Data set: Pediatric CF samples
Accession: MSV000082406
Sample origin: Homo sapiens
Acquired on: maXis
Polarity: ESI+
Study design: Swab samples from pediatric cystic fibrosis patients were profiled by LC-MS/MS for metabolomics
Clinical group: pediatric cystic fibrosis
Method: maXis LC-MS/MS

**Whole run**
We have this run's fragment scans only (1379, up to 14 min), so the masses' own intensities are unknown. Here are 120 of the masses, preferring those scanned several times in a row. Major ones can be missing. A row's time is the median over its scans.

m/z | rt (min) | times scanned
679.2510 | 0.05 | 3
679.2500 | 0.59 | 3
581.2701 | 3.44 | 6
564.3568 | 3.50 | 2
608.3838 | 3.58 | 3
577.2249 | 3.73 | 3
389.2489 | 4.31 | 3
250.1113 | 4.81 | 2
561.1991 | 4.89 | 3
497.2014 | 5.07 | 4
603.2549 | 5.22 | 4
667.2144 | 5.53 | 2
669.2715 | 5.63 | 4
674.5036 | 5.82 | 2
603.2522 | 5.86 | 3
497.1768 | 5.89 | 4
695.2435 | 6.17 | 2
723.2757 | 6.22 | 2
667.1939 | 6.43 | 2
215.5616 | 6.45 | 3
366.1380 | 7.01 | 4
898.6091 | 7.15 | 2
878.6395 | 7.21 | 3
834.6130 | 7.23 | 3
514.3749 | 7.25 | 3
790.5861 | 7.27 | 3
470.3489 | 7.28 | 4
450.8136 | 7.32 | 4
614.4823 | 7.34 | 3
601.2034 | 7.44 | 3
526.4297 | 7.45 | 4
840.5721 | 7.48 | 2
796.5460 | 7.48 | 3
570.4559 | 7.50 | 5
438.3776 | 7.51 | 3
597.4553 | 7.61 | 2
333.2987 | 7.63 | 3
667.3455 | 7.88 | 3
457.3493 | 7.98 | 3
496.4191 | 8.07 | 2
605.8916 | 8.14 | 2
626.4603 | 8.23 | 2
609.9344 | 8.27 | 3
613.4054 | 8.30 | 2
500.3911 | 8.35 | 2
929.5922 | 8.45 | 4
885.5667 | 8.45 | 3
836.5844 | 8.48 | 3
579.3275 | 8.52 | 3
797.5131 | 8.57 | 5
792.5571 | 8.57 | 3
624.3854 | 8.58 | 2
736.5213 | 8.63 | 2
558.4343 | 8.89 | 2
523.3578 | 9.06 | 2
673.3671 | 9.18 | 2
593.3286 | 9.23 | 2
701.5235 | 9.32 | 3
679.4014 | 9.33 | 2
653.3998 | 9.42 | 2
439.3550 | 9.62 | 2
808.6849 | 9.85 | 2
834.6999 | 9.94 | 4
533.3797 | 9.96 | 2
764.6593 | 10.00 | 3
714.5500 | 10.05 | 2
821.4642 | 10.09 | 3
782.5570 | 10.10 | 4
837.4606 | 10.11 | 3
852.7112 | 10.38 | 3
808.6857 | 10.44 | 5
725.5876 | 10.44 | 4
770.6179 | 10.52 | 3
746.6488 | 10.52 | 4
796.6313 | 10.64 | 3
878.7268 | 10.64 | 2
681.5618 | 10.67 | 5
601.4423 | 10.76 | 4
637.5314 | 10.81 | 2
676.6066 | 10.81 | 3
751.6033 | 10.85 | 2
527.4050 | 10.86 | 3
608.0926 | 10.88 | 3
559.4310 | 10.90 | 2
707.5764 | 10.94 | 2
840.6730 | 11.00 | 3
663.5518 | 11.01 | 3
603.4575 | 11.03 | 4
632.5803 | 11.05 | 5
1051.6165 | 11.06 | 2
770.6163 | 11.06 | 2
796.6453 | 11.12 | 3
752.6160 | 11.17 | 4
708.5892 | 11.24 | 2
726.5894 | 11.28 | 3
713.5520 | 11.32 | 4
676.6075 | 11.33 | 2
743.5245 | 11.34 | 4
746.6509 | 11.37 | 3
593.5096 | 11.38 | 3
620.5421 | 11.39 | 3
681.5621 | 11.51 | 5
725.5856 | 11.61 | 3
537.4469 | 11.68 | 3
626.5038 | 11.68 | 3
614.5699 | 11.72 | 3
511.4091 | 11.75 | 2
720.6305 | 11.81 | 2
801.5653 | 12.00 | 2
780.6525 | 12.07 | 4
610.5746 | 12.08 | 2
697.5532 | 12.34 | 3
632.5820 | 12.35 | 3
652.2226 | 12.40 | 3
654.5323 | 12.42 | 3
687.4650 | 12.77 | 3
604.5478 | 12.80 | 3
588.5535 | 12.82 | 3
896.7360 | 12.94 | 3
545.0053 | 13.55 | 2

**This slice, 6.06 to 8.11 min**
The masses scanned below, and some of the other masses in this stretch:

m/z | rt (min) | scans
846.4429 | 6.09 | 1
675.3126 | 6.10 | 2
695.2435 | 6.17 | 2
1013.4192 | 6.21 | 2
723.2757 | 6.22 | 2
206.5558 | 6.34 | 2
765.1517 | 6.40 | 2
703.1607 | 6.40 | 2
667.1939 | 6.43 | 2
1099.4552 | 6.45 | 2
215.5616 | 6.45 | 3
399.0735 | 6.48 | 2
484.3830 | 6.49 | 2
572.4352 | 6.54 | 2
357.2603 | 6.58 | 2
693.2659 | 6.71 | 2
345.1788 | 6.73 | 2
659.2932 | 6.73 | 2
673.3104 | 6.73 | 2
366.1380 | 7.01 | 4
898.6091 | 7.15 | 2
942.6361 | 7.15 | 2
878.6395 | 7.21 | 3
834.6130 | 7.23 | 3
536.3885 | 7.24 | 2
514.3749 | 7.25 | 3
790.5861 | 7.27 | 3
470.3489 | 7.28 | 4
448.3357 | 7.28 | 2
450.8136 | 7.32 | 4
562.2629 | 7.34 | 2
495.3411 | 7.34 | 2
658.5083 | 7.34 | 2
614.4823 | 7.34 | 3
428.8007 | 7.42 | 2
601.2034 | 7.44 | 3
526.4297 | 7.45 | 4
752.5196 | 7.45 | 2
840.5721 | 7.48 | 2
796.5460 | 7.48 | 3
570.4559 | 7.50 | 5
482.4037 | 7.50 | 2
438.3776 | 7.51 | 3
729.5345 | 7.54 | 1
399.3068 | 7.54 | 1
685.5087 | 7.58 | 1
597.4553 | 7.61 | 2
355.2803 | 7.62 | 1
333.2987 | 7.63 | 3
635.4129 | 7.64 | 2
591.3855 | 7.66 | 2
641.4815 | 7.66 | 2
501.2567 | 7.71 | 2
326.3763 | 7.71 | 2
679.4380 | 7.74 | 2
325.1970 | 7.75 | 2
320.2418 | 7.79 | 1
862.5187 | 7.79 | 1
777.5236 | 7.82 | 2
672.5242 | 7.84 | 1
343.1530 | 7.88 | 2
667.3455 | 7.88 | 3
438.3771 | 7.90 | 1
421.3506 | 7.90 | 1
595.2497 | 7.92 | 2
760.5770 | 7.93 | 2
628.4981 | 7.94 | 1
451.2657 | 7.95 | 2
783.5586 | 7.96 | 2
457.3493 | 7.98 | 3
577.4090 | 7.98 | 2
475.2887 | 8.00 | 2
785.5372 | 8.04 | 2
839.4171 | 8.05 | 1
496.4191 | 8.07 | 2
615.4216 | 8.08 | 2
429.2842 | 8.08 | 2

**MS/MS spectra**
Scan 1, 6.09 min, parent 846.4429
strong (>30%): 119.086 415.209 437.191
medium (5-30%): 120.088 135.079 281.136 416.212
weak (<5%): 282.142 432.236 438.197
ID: Best ion formula, uncertain: C48H64NO12+. Another ion of the same compound would help confirm this.
Peak formulas, by exact mass: 415.209 C24H31O6+ | 281.136 C15H21O5+ | 135.079 C9H11O+ | 119.086 C9H11+

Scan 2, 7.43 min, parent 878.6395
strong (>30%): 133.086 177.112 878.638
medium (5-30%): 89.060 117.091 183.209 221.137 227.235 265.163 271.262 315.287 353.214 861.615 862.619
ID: Likely formula C43H88O16 ([M+NH4]+, ion C43H92NO16+).
Peak formulas, by exact mass: 878.638 precursor | 861.615 C43H89O16+ loss of NH3 | 353.214 C16H33O8+ | 271.262 C17H35O2+ | 265.163 C12H25O6+ | 227.235 C15H31O+ | 221.137 C10H21O5+ | 177.112 C8H17O4+ | 133.086 C6H13O3+ | 117.091 C6H13O2+ | 89.060 C4H9O2+
Possible structures for C43H88O16 [M+NH4]+ (probability): CCCCCCCCCCCCCOCCOCCOCCOCCOCCOCCOCCOCCOCCOCCOCCOCCOCCOCCOCCO (0.42) | CC(C)CCCCCCCCCCOCCOCCOCCOCCOCCOCCOCCOCCOCCOCCOCCOCCOCCOCCOCCO (0.07) | not listed (0.51)

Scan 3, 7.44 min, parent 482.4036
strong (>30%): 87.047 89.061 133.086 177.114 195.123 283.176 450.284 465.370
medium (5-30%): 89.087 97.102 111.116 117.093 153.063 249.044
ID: Composition C25H56NO7+; not identified further. A better scan would help confirm this.

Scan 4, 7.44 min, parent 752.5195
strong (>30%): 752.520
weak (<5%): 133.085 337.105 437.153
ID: Best ion formula, uncertain: C42H75NO8P+. A better scan would help confirm this.

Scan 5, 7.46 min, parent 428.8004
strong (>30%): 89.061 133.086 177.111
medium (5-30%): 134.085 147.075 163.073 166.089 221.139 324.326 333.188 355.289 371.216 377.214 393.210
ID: Small ions: 147.075 C5H11N2O3+, 133.086 C6H13O3+. No formula scored well. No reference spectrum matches.

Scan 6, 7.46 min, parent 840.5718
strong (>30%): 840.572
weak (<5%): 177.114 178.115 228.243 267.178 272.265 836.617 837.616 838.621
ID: Best ion formula, uncertain: C46H83NO10P+. A better scan would help confirm this.

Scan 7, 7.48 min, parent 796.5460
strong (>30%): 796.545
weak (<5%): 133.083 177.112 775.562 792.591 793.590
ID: Best ion formula, uncertain: C44H79NO9P+. A better scan would help confirm this.

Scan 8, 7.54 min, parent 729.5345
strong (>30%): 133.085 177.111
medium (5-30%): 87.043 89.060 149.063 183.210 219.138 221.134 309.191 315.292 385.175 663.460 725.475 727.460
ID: Best ion formula, uncertain: C37H77O13+. Likely class: Organooxygen compounds.
Peak formulas, by exact mass: 309.191 C14H29O7+ | 219.138 C14H19O2+ | 183.210 C13H27+ | 177.111 C8H17O4+ | 133.085 C6H13O3+ | 89.060 C4H9O2+
Possible structures for C37H76O13 [M+H]+ (probability): CCCCCCCCCCCCCOCCOCCOCCOCCOCCOCCOCCOCCOCCOCCOCCOCCO (0.14) | CC(C)CCCCCCCCCCOCCOCCOCCOCCOCCOCCOCCOCCOCCOCCOCCOCCO (0.05) | not listed (0.81)

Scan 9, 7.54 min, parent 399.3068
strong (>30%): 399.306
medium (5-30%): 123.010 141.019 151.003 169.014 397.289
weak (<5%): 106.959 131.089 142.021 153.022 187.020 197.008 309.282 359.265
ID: Small ions: 141.019 C6H5O4+. No formula scored well. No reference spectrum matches.

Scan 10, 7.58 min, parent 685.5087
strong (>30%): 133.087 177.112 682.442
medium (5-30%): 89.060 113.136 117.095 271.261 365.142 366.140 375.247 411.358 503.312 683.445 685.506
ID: Best ion formula, uncertain: C35H73O12+.

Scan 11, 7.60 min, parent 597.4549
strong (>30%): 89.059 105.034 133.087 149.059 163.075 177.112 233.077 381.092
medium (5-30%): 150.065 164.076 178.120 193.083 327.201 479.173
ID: Best ion formula, uncertain: C31H65O10+. A better scan would help confirm this.
Peak formulas, by exact mass: 327.201 C14H31O8+ | 177.112 C8H17O4+ | 163.075 C10H11O2+ | 149.059 C9H9O2+ | 105.034 C7H5O+ | 89.059 C4H9O2+

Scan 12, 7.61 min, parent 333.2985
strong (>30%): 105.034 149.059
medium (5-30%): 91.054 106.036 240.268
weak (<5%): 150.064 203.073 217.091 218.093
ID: Best ion formula, uncertain: C19H41O4+. A better scan would help confirm this.

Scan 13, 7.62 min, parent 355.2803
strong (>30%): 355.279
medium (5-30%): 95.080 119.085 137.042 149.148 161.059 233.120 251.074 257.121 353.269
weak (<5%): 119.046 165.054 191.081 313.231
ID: Best ion formula, uncertain: C19H40NaO4+. Another ion of the same compound would help confirm this.

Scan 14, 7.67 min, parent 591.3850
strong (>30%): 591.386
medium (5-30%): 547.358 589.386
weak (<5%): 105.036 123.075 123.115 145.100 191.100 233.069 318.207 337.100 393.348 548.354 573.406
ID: Best ion formula, uncertain: C29H60KO9+. Another ion of the same compound would help confirm this.

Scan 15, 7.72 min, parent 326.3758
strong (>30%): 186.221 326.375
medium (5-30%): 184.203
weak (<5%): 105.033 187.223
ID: Tentatively Didecyl-dimethylammonium, CCCCCCCCCC[N+](C)(C)CCCCCCCCCC or a related isomer (C22H48N, [M]+). A better scan would help confirm this.
Peak formulas, by exact mass: 326.375 precursor | 186.221 C12H28N+ loss of C10H20

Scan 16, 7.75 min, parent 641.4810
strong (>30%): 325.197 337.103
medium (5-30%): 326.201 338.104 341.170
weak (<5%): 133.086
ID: Composition C33H69O11+; not identified further. A better scan would help confirm this.

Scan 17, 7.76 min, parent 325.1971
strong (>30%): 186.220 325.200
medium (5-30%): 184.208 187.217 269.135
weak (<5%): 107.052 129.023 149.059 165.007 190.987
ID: Best ion formula, uncertain: C16H30NaO5+. Another ion of the same compound would help confirm this. Some main peaks are unassigned, so the spectrum may be mixed.

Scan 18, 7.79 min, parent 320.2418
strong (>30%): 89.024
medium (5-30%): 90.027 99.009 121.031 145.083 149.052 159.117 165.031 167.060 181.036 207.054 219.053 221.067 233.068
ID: Best ion formula, uncertain: C16H34NO5+. A better scan would help confirm this. Some main peaks are unassigned, so the spectrum may be mixed.

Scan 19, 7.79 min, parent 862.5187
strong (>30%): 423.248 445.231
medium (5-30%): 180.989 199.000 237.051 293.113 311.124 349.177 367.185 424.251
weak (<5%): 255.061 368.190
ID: Tentatively dibutyl 2-dibutoxyphosphorylbutanedioate, CCCCOC(=O)CC(C(=O)OCCCC)P(=O)(OCCCC)OCCCC (C20H39O7P, [2M+NH4]+). Another ion of the same compound would help confirm this.
Peak formulas, by exact mass: 445.231 C21H35NO9+• | 423.248 C20H40O7P+ | 349.177 C16H30O6P+ | 311.124 C12H24O7P+ | 293.113 C12H22O6P+ | 237.051 C8H14O6P+ | 199.000 C4H8O7P+ | 180.989 C4H6O6P+

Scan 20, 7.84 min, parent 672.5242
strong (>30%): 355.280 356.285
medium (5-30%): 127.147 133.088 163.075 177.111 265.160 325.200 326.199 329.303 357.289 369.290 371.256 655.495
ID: Best ion formula, uncertain: C34H74NO11+. A better scan would help confirm this. Some main peaks are unassigned, so the spectrum may be mixed.

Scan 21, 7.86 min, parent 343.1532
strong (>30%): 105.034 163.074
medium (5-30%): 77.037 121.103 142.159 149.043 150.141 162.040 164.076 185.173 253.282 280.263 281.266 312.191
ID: Composition C20H23O5+; not identified further.

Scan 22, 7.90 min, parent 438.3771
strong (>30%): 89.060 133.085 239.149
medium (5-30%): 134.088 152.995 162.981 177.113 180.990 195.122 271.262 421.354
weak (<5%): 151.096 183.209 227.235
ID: Likely formula C23H48O6 ([M+NH4]+, ion C23H52NO6+).
Peak formulas, by exact mass: 239.149 C10H23O6+ loss of C13H29N | 195.122 C8H19O5+ | 151.096 C6H15O4+
Possible structures for C23H48O6 [M+NH4]+ (probability): 2-[2-[2-[2-(2-tridecoxyethoxy)ethoxy]ethoxy]ethoxy]ethanol, CCCCCCCCCCCCCOCCOCCOCCOCCOCCO (0.13) | CCCCCCCCCCCC(C)OCCOCCOCCOCCOCCO (in silico) (0.08) | CCCCCCCC(CCCCC)OCCOCCOCCOCCOCCO (0.03) | not listed (0.76)

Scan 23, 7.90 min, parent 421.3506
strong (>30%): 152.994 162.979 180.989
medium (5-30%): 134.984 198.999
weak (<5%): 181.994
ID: Comes out with scan 22, and together they fit one molecule, C23H48O6, as [M+NH4]+ there and [M+H]+ here. So this ion is probably C23H49O6+.

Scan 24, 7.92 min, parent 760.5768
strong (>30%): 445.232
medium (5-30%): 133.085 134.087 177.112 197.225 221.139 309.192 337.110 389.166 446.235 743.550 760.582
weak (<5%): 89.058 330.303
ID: Best ion formula, uncertain: C38H82NO13+. Some main peaks are unassigned, so the spectrum may be mixed.

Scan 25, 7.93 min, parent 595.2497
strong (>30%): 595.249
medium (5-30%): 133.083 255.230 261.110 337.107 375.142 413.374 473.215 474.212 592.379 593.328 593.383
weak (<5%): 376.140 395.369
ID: Best ion formula, uncertain: C31H40NaO10+. A better scan would help confirm this.

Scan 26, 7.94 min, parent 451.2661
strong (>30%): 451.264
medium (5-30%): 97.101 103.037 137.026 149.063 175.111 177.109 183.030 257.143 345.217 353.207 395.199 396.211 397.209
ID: Small ions: 97.101 C7H13+. No formula scored well. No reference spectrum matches.

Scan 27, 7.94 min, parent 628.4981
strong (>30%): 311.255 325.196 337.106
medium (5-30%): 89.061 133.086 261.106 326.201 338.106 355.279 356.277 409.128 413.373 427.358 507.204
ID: Best ion formula, uncertain: C32H70NO10+.

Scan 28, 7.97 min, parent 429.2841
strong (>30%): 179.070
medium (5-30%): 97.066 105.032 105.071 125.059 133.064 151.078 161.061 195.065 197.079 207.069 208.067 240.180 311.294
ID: Best ion formula, uncertain: C23H41O7+. A better scan would help confirm this.
Peak formulas, by exact mass: 311.294 C20H39O2+ loss of C3H2O5 | 195.065 C10H11O4+ | 179.070 C10H11O3+ | 133.064 C9H9O+ | 125.059 C7H9O2+

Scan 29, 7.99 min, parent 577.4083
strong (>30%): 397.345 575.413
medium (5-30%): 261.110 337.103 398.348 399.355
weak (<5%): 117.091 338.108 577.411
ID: Best ion formula, uncertain: C34H57O7+. A better scan would help confirm this.
Peak formulas, by exact mass: 577.411 precursor | 397.345 C28H45O+ loss of C6H12O6 | 261.110 C15H17O4+
Possible structures for C34H56O7 [M+H]+ (probability): CC(C)C(C)CCC(C)C1CCC2C3CC=C4CC(OC5OC(CO)C(O)C(O)C5O)CCC4(C)C3C(=O)CC12C (0.11) | CC1CCC2(CC3CC4C5CCC6CC(OC7OC(CO)C(O)C(O)C7O)CCC6(C)C5CCC4(C)C3C2C)OC1 (0.07) | not listed (0.82)

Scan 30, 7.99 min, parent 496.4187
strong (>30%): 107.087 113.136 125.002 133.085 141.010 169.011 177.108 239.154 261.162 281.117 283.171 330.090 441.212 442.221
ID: Best ion formula, uncertain: C26H58NO7+. Some main peaks are unassigned, so the spectrum may be mixed.

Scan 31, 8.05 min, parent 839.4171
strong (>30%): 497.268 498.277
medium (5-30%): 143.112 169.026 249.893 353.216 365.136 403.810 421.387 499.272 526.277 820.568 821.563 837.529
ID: Best ion formula, uncertain: C44H64NaO14+.
Peak formulas, by exact mass: 526.277 C27H42O10+• | 497.268 C24H42NaO9+ | 353.216 C16H33O8+ | 169.026 C9H6NaO2+

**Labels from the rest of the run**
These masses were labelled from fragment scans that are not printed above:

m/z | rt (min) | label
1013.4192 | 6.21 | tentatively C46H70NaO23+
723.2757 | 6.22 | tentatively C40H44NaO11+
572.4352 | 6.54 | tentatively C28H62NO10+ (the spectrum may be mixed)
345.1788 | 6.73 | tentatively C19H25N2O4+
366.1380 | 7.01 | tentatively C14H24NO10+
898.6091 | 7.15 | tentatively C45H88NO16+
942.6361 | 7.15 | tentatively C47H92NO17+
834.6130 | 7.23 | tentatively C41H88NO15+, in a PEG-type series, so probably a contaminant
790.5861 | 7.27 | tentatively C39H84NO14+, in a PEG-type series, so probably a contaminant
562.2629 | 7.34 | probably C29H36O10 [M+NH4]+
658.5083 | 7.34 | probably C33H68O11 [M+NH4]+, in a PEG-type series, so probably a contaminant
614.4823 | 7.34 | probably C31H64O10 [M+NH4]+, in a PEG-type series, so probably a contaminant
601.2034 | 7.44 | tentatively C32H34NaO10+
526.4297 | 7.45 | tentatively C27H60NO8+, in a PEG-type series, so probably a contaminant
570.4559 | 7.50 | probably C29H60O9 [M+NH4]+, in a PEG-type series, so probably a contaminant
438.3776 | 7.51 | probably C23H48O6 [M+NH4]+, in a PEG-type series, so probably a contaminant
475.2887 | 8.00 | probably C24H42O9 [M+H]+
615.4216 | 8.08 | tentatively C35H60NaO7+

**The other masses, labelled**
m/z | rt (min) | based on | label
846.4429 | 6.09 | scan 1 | tentatively C48H64NO12+
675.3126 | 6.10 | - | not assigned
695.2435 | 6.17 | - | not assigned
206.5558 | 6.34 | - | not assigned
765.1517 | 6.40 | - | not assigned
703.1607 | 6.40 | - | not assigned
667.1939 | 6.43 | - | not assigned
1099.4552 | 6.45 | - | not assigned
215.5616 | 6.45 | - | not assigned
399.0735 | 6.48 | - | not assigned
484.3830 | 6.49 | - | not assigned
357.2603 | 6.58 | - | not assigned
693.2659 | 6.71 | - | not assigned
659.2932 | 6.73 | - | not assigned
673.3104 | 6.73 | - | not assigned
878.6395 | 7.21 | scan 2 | probably C43H88O16 [M+NH4]+, in a PEG-type series, so probably a contaminant
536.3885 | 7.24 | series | probably an ethoxylated polymer, one of a series 44.026 Da apart in neutral mass
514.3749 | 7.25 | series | probably an ethoxylated polymer, one of a series 44.026 Da apart in neutral mass
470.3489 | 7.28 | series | probably an ethoxylated polymer, one of a series 44.026 Da apart in neutral mass
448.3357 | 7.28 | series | probably an ethoxylated polymer, one of a series 44.026 Da apart in neutral mass
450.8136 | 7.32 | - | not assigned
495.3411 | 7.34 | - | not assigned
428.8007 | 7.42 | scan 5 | not assigned
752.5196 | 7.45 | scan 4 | tentatively C42H75NO8P+
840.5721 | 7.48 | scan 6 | tentatively C46H83NO10P+
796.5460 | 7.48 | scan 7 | tentatively C44H79NO9P+
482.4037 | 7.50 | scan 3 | probably C25H56NO7+, in a PEG-type series, so probably a contaminant
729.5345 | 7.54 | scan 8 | tentatively C37H77O13+
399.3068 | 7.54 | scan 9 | not assigned
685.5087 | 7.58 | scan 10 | tentatively C35H73O12+
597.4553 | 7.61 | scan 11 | tentatively C31H65O10+
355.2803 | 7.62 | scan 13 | tentatively C19H40NaO4+
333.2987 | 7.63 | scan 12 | tentatively C19H41O4+
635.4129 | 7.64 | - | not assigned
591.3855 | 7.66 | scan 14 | tentatively C29H60KO9+
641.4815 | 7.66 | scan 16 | probably C33H69O11+
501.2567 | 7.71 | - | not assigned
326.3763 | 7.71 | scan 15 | tentatively Didecyl-dimethylammonium or an isomer, C22H48N [M]+, usually a lab contaminant
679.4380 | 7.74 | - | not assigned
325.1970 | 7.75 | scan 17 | tentatively C16H30NaO5+ (the spectrum may be mixed)
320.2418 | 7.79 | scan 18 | tentatively C16H34NO5+ (the spectrum may be mixed)
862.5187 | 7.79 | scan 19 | tentatively dibutyl 2-dibutoxyphosphorylbutanedioate, C20H39O7P [2M+NH4]+, usually a lab contaminant
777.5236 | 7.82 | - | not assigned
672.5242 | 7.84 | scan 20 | tentatively C34H74NO11+ (the spectrum may be mixed)
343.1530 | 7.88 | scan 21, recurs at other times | probably C20H23O5+ (perhaps background, or a peak's tail)
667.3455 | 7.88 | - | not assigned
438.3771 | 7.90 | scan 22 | probably C23H48O6 [M+NH4]+, in a PEG-type series, so probably a contaminant
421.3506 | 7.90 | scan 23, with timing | probably [M+H]+ of the molecule that gives 438.3771 (C23H48O6), in a PEG-type series, so probably a contaminant
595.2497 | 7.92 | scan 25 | tentatively C31H40NaO10+
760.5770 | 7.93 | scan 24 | tentatively C38H82NO13+ (the spectrum may be mixed)
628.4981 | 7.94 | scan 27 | tentatively C32H70NO10+
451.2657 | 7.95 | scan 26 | not assigned
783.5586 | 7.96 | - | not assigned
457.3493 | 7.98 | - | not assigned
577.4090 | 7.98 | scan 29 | tentatively C34H57O7+
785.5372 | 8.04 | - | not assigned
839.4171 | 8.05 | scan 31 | tentatively C44H64NaO14+
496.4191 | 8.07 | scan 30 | tentatively C26H58NO7+ (the spectrum may be mixed)
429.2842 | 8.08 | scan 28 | tentatively C23H41O7+

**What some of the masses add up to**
- At 7.90 min, 2 masses probably come from one molecule, C23H48O6, in a PEG-type series, so probably a contaminant: 438.3771 [M+NH4]+ and 421.3506 [M+H]+.